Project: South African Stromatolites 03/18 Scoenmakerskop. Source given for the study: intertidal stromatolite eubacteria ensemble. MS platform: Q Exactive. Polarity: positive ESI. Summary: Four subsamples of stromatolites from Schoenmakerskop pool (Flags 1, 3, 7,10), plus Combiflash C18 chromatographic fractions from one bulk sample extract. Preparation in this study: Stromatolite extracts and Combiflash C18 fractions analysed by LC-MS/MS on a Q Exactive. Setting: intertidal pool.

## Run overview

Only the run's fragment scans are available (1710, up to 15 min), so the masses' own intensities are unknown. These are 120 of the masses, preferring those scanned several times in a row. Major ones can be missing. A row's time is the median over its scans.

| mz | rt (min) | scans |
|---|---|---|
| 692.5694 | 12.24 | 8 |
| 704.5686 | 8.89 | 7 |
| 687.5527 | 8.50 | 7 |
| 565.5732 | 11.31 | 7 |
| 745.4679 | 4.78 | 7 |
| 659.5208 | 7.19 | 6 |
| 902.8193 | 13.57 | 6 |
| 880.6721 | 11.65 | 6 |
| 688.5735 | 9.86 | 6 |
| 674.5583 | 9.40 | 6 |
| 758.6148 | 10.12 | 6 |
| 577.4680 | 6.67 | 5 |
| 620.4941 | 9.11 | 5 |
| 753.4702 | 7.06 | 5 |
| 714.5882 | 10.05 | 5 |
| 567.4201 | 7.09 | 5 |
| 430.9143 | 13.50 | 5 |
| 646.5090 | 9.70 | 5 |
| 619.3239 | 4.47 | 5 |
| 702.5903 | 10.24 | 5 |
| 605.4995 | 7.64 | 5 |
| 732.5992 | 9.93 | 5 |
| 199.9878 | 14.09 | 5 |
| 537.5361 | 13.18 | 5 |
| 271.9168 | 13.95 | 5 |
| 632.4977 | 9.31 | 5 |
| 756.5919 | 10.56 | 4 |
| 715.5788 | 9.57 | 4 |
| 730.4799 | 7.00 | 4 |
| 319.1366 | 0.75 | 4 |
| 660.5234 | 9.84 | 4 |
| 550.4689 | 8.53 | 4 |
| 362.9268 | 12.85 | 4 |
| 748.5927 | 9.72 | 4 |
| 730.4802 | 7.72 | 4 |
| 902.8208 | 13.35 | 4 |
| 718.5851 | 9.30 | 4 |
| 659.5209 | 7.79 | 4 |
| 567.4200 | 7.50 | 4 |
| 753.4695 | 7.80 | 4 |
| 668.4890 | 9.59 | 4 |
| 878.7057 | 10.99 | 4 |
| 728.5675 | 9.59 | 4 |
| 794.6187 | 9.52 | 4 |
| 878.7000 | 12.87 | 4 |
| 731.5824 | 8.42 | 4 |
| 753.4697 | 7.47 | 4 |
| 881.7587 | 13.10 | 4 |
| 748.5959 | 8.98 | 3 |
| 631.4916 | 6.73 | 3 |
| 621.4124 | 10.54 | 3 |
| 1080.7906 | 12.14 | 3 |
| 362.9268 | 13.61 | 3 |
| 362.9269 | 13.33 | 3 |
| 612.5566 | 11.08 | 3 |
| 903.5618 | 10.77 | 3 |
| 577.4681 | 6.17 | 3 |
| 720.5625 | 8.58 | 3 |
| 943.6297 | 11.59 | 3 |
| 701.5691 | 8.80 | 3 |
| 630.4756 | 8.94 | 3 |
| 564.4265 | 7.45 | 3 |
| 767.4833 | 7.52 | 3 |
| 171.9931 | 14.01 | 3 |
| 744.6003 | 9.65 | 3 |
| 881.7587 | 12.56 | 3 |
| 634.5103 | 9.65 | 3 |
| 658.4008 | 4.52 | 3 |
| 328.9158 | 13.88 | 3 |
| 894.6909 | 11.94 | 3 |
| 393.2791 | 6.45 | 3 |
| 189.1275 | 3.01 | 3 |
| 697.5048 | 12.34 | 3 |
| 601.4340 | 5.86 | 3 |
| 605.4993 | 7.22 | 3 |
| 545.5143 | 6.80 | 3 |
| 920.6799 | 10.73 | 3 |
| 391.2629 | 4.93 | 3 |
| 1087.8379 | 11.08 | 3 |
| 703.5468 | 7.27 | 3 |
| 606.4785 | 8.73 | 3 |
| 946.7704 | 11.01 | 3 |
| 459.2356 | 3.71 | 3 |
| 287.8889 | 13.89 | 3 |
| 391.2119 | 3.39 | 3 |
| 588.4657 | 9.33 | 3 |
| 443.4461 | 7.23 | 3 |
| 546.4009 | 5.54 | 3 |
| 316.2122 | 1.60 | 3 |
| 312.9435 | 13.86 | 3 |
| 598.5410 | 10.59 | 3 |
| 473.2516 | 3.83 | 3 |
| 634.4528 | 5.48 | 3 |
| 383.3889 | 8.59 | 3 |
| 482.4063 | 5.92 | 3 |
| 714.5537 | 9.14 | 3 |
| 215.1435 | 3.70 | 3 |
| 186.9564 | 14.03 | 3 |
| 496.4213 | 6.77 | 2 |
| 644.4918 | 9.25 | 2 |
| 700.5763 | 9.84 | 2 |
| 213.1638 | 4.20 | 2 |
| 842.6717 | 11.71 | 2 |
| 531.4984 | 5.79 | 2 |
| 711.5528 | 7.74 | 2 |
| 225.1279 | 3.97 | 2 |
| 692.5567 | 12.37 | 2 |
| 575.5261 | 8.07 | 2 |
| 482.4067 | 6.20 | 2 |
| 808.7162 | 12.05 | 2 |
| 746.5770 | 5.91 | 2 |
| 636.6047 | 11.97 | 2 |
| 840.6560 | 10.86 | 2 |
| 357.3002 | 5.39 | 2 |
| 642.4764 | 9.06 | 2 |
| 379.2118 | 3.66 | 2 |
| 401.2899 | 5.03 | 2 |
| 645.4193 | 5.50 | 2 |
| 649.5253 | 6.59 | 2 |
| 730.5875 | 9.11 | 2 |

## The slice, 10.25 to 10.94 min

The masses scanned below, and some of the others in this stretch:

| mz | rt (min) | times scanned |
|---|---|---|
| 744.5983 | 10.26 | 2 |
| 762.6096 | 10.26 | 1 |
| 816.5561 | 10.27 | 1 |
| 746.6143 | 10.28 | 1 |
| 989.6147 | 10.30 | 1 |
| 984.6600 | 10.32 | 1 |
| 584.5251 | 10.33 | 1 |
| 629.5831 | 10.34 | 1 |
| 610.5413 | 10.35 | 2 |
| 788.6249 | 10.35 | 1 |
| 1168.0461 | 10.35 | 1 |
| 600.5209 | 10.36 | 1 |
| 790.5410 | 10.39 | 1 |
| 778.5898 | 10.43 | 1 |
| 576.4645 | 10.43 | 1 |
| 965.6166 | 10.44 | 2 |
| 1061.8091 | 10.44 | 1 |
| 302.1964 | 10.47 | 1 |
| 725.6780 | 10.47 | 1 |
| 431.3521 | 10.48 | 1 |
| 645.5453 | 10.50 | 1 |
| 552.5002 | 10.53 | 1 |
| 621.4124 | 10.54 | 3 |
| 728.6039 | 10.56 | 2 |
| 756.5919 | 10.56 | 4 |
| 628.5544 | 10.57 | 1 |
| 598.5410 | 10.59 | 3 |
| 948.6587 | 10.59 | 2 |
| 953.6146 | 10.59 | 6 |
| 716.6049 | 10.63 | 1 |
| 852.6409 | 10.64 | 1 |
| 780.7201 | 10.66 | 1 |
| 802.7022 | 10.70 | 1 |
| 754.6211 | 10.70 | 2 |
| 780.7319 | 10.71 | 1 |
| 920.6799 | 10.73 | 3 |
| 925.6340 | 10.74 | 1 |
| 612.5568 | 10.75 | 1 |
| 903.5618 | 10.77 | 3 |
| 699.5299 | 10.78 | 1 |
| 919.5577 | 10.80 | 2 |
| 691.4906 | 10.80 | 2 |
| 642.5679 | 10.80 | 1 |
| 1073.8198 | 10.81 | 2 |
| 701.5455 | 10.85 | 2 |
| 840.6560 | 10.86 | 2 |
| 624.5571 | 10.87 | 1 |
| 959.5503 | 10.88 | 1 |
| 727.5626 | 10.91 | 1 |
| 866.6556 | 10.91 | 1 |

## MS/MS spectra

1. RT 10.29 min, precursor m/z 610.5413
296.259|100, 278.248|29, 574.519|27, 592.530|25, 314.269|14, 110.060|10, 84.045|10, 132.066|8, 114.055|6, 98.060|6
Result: Likely formula C37H71NO5 ([M+H]+, ion C37H72NO5+). (p = 0.82).
Assigned peaks: 84.045: C4H6NO+ | 98.060: C5H8NO+ | 110.060: C6H8NO+ | 114.055: C5H8NO2+ | 132.066: C5H10NO3+ | 278.248: C18H32NO+ | 296.259: C18H34NO2+ | 314.269: C18H36NO3+ | 574.519: C37H68NO3+ loss of 2 H2O | 592.530: C37H70NO4+ loss of H2O

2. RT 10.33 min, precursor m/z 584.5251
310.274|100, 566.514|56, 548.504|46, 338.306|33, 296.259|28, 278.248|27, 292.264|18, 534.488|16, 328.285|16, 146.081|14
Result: Ion formula C35H70NO5+; adduct and structure open. (p = 1.00).
Assigned peaks: 146.081: C6H12NO3+ | 278.248: C18H32NO+ | 292.264: C19H34NO+ | 296.259: C18H34NO2+ | 310.274: C19H36NO2+ | 328.285: C19H38NO3+ | 338.306: C21H40NO2+ | 534.488: C34H64NO3+ | 548.504: C35H66NO3+ loss of 2 H2O | 566.514: C35H68NO4+ loss of H2O

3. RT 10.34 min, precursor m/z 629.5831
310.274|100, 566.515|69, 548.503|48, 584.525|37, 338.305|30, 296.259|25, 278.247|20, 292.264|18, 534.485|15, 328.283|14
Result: Best ion formula, uncertain: C37H77N2O5+. (p = 0.54).
Assigned peaks: 278.247: C18H32NO+ | 292.264: C19H34NO+ | 296.259: C18H34NO2+ | 310.274: C19H36NO2+ | 338.305: C21H40NO2+ | 548.503: C35H66NO3+ | 566.515: C35H68NO4+ | 584.525: C35H70NO5+ loss of C2H7N

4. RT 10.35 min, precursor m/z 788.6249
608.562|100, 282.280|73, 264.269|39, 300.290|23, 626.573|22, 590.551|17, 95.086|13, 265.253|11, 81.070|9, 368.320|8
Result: A weak lead: HexCer 38:1;O4, C44H85NO10, [M+H]+. (p = 0.53).
Assigned peaks: 81.070: C6H9+ | 95.086: C7H11+ | 264.269: C18H34N+ | 265.253: C18H33O+ | 282.280: C18H36NO+ | 300.290: C18H38NO2+ | 590.551: C38H72NO3+ loss of C6H14O7 | 608.562: C38H74NO4+ loss of C6H12O6 | 626.573: C38H76NO5+ loss of C6H10O5

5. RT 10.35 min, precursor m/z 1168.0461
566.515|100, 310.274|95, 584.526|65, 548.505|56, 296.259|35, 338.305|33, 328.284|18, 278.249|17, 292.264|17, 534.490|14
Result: Ion formula C70H139N2O10+; adduct and structure open. Another ion of the same compound would help confirm this. Much of the strong signal is not assigned to this ion.

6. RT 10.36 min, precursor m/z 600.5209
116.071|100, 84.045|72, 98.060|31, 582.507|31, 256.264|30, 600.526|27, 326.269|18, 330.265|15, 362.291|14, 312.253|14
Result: Likely formula C35H69NO6 ([M+H]+, ion C35H70NO6+). (p = 0.96).
Assigned peaks: 84.045: C4H6NO+ | 98.060: C5H8NO+ | 116.071: C5H10NO2+ | 256.264: C16H34NO+ | 312.253: C18H34NO3+ | 326.269: C19H36NO3+ | 330.265: C18H36NO4+ | 362.291: C19H40NO5+ | 600.526: precursor

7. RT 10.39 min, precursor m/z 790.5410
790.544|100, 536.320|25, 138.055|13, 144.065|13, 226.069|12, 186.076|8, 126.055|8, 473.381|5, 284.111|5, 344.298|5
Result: Low-mass fragments fit 144.065 C6H10NO3+, 138.055 C7H8NO2+, 126.055 C6H8NO2+. No formula scored well. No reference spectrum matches.

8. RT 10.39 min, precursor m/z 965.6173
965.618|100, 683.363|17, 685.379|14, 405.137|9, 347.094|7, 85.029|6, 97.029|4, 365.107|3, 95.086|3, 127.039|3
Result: Low-mass fragments fit 127.039 C6H7O3+, 97.029 C5H5O2+, 95.086 C7H11+, 85.029 C4H5O2+. No formula scored well. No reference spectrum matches.

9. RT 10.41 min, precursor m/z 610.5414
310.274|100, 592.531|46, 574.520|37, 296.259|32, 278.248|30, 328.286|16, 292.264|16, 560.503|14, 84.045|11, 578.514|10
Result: Likely formula C37H71NO5 ([M+H]+, ion C37H72NO5+). (p = 0.82).
Assigned peaks: 84.045: C4H6NO+ | 278.248: C18H32NO+ | 292.264: C19H34NO+ | 296.259: C18H34NO2+ | 310.274: C19H36NO2+ | 328.286: C19H38NO3+ | 560.503: C36H66NO3+ | 574.520: C37H68NO3+ loss of 2 H2O | 578.514: C36H68NO4+ loss of CH4O | 592.531: C37H70NO4+ loss of H2O

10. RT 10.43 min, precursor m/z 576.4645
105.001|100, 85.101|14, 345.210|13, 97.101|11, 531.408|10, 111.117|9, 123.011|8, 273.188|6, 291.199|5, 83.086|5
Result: Likely formula C32H62O5S ([M+NH4]+, ion C32H66NO5S+). (p = 0.95). Likely class: Carboxylic acids and derivatives.
Assigned peaks: 83.086: C6H11+ | 85.101: C6H13+ | 97.101: C7H13+ | 105.001: C3H5O2S+ | 111.117: C8H15+ | 123.011: C3H7O3S+ | 273.188: C15H29O2S+ | 291.199: C15H31O3S+ | 531.408: C30H59O5S+ loss of C2H7N

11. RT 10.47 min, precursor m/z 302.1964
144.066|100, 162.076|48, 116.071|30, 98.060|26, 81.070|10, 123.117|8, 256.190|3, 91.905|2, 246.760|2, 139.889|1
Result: Neutral formula C15H27NO5 ([M+H]+); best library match aminoadipic-acid-C9:0, SMILES CCCCCCCCC(=O)NC(CCCC(=O)O)C(=O)O. Stereochemistry is not determined.
Assigned peaks: 81.070: C6H9+ | 98.060: C5H8NO+ | 116.071: C5H10NO2+ loss of C10H18O3 | 123.117: C9H15+ loss of C6H13NO5 | 144.066: C6H10NO3+ loss of C9H18O2 | 162.076: C6H12NO4+ from *NC(CCCC(=O)O)C(=O)O

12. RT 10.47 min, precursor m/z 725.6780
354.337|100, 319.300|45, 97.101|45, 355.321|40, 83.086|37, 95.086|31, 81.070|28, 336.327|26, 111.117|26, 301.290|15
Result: Low-mass fragments fit 111.117 C8H15+, 97.101 C7H13+, 95.086 C7H11+, 83.086 C6H11+, 81.070 C6H9+. Tentative formulas, best first: C44H89N2O5+ 0.50. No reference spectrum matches.

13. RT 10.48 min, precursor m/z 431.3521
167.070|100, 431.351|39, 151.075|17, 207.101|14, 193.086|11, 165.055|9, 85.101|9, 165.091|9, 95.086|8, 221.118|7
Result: Ion formula C28H47O3+; adduct and structure open. (p = 0.99).
Assigned peaks: 85.101: C6H13+ | 95.086: C7H11+ | 151.075: C9H11O2+ | 165.055: C9H9O3+ | 165.091: C10H13O2+ | 167.070: C9H11O3+ | 193.086: C11H13O3+ | 207.101: C12H15O3+ | 221.118: C13H17O3+ | 431.351: precursor

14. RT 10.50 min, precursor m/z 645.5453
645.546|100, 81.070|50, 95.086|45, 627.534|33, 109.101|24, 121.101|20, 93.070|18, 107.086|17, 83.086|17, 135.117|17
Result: Best ion formula, uncertain: C41H73O5+. (p = 0.86).
Assigned peaks: 81.070: C6H9+ | 83.086: C6H11+ | 93.070: C7H9+ | 95.086: C7H11+ | 107.086: C8H11+ | 109.101: C8H13+ | 135.117: C10H15+ | 627.534: C41H71O4+ loss of H2O | 645.546: precursor

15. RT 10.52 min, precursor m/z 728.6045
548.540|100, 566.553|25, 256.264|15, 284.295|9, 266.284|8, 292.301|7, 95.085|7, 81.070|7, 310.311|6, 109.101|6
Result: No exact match. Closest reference: HexCer 42:1;O2 ([M+H]+ 812.6974), shifted by -84.0939 (-C6H12). So [M+H]+ of C42H81NO8. The scaffold is a hypothesis.
Assigned peaks: 95.085: C7H11+ | 109.101: C8H13+ | 266.284: C18H36N+ | 284.295: C18H38NO+ | 548.540: C36H70NO2+ loss of C6H12O6 | 566.553: C36H72NO3+ loss of C6H10O5

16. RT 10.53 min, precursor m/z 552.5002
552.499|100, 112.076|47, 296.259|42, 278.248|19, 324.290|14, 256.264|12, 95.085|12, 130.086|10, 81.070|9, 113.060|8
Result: A weak lead: Cer 34:1;O4, C34H67NO5, [M+H-H2O]+. (p = 0.58).
Assigned peaks: 81.070: C6H9+ | 95.085: C7H11+ | 112.076: C6H10NO+ | 113.060: C6H9O2+ | 130.086: C6H12NO2+ | 256.264: C16H34NO+ | 278.248: C18H32NO+ | 296.259: C18H34NO2+ | 324.290: C20H38NO2+ | 552.499: precursor

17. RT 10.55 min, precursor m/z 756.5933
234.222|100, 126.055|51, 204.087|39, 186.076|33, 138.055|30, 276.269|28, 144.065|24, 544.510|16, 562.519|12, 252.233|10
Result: Low-mass fragments fit 144.065 C6H10NO3+, 138.055 C7H8NO2+, 126.055 C6H8NO2+. Tentative formulas, best first: C43H83NO7P+ 0.46. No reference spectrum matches.

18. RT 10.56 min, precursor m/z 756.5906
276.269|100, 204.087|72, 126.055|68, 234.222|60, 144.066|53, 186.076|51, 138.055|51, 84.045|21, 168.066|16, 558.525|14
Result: Tentative formulas, best first: C43H83NO7P+ 0.87. If right, neutral C43H82NO7P, [M+H]+. Assuming C43H83NO7P+: peaks explained: 558.525 C37H68NO2+, 276.269 C19H34N+, 234.222 C16H28N+, 186.076 C8H12NO4+, 168.066 C8H10NO3+, 144.066 C6H10NO3+, 138.055 C7H8NO2+, 126.055 C6H8NO2+, 84.045 C4H6NO+. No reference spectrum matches.

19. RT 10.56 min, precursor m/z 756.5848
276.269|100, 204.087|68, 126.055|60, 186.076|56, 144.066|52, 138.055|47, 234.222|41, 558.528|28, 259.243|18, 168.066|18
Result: Low-mass fragments fit 168.066 C8H10NO3+, 144.066 C6H10NO3+, 138.055 C7H8NO2+, 126.055 C6H8NO2+. No formula scored well. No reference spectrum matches.

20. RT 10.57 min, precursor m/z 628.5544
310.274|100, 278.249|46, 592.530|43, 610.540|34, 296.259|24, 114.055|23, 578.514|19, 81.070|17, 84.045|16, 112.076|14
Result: Likely formula C37H73NO6 ([M+H]+, ion C37H74NO6+). (p = 0.96).
Assigned peaks: 81.070: C6H9+ | 84.045: C4H6NO+ | 112.076: C6H10NO+ | 114.055: C5H8NO2+ | 278.249: C18H32NO+ | 296.259: C18H34NO2+ | 310.274: C19H36NO2+ | 578.514: C36H68NO4+ | 592.530: C37H70NO4+ loss of 2 H2O | 610.540: C37H72NO5+ loss of H2O

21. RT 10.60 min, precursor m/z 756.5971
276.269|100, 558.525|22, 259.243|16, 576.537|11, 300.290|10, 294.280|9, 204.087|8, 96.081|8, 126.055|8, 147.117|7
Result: Likely formula C43H81NO9 ([M+H]+, ion C43H82NO9+). (p = 0.97). Likely class: Sphingolipids.
Assigned peaks: 96.081: C6H10N+ | 126.055: C6H8NO2+ | 147.117: C11H15+ | 204.087: C8H14NO5+ | 259.243: C19H31+ | 276.269: C19H34N+ | 294.280: C19H36NO+ | 300.290: C18H38NO2+ | 558.525: C37H68NO2+ loss of C6H14O7 | 576.537: C37H70NO3+ loss of C6H12O6

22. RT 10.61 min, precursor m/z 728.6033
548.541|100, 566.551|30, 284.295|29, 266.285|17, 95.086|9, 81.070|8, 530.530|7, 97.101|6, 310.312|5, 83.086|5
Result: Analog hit: HexCer 42:1;O2 | [M+H]+ | delta -84.0939 | -C6H12. Ion C42H82NO8+, neutral C42H81NO8. Suggests C6H12 fewer (shorter chain). The formula is firmer than the structure.
Assigned peaks: 95.086: C7H11+ | 97.101: C7H13+ | 266.285: C18H36N+ | 284.295: C18H38NO+ | 530.530: C36H68NO+ loss of C6H14O7 | 548.541: C36H70NO2+ loss of C6H12O6 | 566.551: C36H72NO3+ loss of C6H10O5

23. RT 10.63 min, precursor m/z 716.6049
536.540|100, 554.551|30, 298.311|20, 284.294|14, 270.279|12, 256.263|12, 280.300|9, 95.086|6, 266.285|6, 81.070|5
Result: [M+H]+ of HexCer 35:0;O2, C41H81NO8. (p = 0.98).
Assigned peaks: 81.070: C6H9+ | 95.086: C7H11+ | 256.263: C16H34NO+ | 266.285: C18H36N+ | 270.279: C17H36NO+ | 280.300: C19H38N+ | 284.294: C18H38NO+ | 298.311: C19H40NO+ | 536.540: C35H70NO2+ loss of C6H12O6 | 554.551: C35H72NO3+ loss of C6H10O5

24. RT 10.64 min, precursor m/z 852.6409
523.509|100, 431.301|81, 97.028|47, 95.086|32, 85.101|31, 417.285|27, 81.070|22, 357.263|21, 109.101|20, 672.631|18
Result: Low-mass fragments fit 109.101 C8H13+, 97.028 C5H5O2+, 95.086 C7H11+, 85.101 C6H13+, 81.070 C6H9+. No formula scored well. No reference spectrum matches.

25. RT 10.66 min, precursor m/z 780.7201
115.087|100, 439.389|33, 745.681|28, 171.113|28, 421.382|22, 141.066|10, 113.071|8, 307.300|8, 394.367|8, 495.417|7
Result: Neutral losses: H2O + NH3 to 745.681. Low-mass fragments fit 141.066 C6H9N2O2+, 115.087 C5H11N2O+, 113.071 C5H9N2O+. No formula scored well. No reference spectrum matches.

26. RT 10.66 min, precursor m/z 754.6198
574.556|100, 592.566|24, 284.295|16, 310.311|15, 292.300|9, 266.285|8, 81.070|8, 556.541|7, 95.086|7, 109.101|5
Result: Ion formula C44H84NO8+; adduct and structure open. (p = 0.94). Likely class: Sphingolipids.
Assigned peaks: 81.070: C6H9+ | 95.086: C7H11+ | 109.101: C8H13+ | 266.285: C18H36N+ | 284.295: C18H38NO+ | 292.300: C20H38N+ | 310.311: C20H40NO+ | 574.556: C38H72NO2+ loss of C6H12O6 | 592.566: C38H74NO3+ loss of C6H10O5

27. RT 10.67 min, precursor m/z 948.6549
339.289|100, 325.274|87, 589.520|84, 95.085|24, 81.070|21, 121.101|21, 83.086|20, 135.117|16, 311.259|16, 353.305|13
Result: Low-mass fragments fit 135.117 C10H15+, 95.085 C7H11+, 83.086 C6H11+, 81.070 C6H9+. No formula scored well. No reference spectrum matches.

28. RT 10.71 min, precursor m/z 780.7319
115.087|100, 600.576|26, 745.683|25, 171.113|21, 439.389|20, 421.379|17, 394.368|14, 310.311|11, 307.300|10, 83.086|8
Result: Low-mass fragments fit 115.087 C5H11N2O+, 83.086 C6H11+. No formula scored well. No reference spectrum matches.

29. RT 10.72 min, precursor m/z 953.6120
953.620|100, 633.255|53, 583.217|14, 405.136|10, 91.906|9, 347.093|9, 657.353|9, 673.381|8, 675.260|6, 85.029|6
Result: Low-mass fragments fit 85.029 C4H5O2+. No formula scored well. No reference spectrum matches.

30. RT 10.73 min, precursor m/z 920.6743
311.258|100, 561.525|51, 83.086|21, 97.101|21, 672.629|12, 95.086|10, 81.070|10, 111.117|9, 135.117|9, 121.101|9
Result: Low-mass fragments fit 135.117 C10H15+, 111.117 C8H15+, 97.101 C7H13+, 95.086 C7H11+, 83.086 C6H11+, 81.070 C6H9+. No formula scored well. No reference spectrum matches.

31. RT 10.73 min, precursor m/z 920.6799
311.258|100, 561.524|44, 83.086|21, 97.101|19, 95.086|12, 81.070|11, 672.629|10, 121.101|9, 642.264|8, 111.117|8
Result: Low-mass fragments fit 111.117 C8H15+, 97.101 C7H13+, 95.086 C7H11+, 83.086 C6H11+, 81.070 C6H9+. No formula scored well. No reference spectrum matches.

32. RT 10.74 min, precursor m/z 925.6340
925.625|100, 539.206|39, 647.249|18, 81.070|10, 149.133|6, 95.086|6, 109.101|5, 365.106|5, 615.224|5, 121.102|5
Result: Low-mass fragments fit 149.133 C11H17+, 109.101 C8H13+, 95.086 C7H11+, 81.070 C6H9+. No formula scored well. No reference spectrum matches.

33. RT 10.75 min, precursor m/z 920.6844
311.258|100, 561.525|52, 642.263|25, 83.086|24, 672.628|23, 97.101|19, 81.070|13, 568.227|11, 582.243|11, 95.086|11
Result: Low-mass fragments fit 97.101 C7H13+, 95.086 C7H11+, 83.086 C6H11+, 81.070 C6H9+. No formula scored well. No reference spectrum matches.

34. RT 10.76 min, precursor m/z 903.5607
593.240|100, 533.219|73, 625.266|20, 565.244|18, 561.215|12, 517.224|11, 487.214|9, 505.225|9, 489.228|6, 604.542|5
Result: Best ion formula, uncertain: C55H75N4O7+. (p = 0.66). Likely class: Tetrapyrroles and derivatives.
Assigned peaks: 533.219: C32H29N4O4+ | 561.215: C33H29N4O5+ | 565.244: C33H33N4O5+ | 593.240: C34H33N4O6+ | 625.266: C35H37N4O7+

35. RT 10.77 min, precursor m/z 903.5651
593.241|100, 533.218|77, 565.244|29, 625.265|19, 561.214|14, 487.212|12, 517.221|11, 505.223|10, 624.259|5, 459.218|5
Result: Best ion formula, uncertain: C55H75N4O7+. (p = 0.66). Likely class: Tetrapyrroles and derivatives.
Assigned peaks: 533.218: C32H29N4O4+ | 561.214: C33H29N4O5+ | 565.244: C33H33N4O5+ | 593.241: C34H33N4O6+ | 625.265: C35H37N4O7+

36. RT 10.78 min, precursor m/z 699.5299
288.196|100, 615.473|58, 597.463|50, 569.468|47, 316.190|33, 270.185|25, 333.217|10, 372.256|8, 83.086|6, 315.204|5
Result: Low-mass fragments fit 83.086 C6H11+. Tentative formulas, best first: C42H71N2O6+ 0.11. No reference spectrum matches.

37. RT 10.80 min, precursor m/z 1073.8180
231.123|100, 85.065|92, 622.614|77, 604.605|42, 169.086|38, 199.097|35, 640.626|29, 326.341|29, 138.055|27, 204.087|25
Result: Low-mass fragments fit 85.065 C5H9O+. No formula scored well. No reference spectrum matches.

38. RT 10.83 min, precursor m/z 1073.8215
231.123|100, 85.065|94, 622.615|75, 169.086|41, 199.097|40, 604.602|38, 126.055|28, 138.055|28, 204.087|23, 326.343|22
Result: Low-mass fragments fit 126.055 C6H8NO2+, 85.065 C5H9O+. No formula scored well. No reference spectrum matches.

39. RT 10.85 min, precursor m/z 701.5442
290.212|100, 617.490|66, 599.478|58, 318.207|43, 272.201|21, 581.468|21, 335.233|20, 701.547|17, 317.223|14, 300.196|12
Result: Tentative formulas, best first: C42H73N2O6+ 0.35. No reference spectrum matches.

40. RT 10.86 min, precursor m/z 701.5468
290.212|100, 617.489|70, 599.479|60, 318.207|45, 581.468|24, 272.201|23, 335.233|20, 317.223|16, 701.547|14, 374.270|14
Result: Tentative formulas, best first: C42H73N2O6+ 0.84. If right, neutral C42H72N2O6, [M+H]+. Assuming C42H73N2O6+: fragments: 617.489 C37H65N2O5+, 599.479 C37H63N2O4+, 581.468 C37H61N2O3+, 374.270 C23H36NO3+, 335.233 C19H31N2O3+, 318.207 C19H28NO3+, 317.223 C19H29N2O2+, 290.212 C18H28NO2+, 272.201 C18H26NO+. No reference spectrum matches.

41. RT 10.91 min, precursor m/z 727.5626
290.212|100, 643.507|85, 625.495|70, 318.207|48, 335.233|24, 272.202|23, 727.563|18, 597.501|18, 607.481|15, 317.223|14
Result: Tentative formulas, best first: C44H75N2O6+ 0.15. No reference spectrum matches.

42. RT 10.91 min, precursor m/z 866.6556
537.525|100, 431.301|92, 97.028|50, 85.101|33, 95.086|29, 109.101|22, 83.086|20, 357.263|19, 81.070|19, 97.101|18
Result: Low-mass fragments fit 109.101 C8H13+, 97.101 C7H13+, 97.028 C5H5O2+, 95.086 C7H11+, 85.101 C6H13+, 83.086 C6H11+, 81.070 C6H9+. No formula scored well. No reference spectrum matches.

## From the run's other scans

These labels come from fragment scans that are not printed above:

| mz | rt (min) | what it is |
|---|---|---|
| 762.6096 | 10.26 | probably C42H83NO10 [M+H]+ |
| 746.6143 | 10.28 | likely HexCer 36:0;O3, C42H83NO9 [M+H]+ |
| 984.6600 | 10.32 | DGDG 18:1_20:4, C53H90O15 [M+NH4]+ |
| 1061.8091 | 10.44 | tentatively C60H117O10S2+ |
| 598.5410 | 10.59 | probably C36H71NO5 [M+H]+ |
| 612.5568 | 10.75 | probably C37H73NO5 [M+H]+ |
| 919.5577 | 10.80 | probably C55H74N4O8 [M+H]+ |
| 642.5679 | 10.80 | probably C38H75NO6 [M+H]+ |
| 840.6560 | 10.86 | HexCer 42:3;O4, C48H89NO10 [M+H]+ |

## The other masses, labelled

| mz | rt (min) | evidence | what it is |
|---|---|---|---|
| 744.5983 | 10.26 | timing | probably [M+H-H2O]+ of the molecule that gives 762.6096 (C42H83NO10) |
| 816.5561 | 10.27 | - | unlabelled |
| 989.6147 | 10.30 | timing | probably [M+Na]+ of the molecule that gives 984.6600 (DGDG 18:1_20:4) |
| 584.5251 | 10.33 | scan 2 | C35H70NO5+ |
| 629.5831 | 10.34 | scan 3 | tentatively C37H77N2O5+ |
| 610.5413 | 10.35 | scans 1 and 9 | probably C37H71NO5 [M+H]+ |
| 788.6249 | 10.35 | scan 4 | tentatively HexCer 38:1;O4, C44H85NO10 [M+H]+ |
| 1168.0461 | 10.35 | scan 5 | probably C70H139N2O10+ (the spectrum may be mixed) |
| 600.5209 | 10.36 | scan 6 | probably C35H69NO6 [M+H]+ |
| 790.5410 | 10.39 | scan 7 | unlabelled |
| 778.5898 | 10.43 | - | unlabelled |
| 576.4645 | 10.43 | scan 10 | probably C32H62O5S [M+NH4]+ |
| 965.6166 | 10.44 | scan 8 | unlabelled |
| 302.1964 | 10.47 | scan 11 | putatively aminoadipic-acid-C9:0, C15H27NO5 [M+H]+ |
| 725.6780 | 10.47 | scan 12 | unlabelled |
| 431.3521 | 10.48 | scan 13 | C28H47O3+ |
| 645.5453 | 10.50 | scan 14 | tentatively C41H73O5+ |
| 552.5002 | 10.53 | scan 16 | tentatively Cer 34:1;O4, C34H67NO5 [M+H-H2O]+ |
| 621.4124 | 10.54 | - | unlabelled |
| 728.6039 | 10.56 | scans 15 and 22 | probably C42H81NO8 [M+H]+ |
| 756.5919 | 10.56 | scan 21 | probably C43H81NO9 [M+H]+ |
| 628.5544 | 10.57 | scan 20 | probably C37H73NO6 [M+H]+ |
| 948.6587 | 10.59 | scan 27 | unlabelled |
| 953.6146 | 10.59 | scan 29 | unlabelled |
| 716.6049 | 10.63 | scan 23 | HexCer 35:0;O2, C41H81NO8 [M+H]+ |
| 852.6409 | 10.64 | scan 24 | unlabelled |
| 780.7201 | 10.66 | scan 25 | unlabelled |
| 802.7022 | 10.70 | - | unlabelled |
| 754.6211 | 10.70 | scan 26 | C44H84NO8+ |
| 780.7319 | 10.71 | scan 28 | unlabelled |
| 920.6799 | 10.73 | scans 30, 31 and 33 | unlabelled |
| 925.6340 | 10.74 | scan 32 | unlabelled |
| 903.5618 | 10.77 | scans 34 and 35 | tentatively C55H75N4O7+ |
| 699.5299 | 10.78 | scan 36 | unlabelled |
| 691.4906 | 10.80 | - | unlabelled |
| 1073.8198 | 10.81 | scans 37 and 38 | unlabelled |
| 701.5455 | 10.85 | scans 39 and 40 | unlabelled |
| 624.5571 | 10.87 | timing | probably [M+H-H2O]+ of the molecule that gives 642.5679 (C38H75NO6) |
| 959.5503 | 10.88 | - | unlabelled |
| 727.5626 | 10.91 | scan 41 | unlabelled |
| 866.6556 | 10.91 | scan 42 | unlabelled |

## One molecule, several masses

- At 10.26 min, 2 masses probably come from one molecule, C42H83NO10: 762.6096 [M+H]+ and 744.5983 [M+H-H2O]+.
- At 10.32 min, 2 masses probably come from one molecule, DGDG 18:1_20:4 (C53H90O15): 984.6600 [M+NH4]+ and 989.6147 [M+Na]+.
- At 10.80 min, 2 masses probably come from one molecule, C38H75NO6: 642.5679 [M+H]+ and 624.5571 [M+H-H2O]+.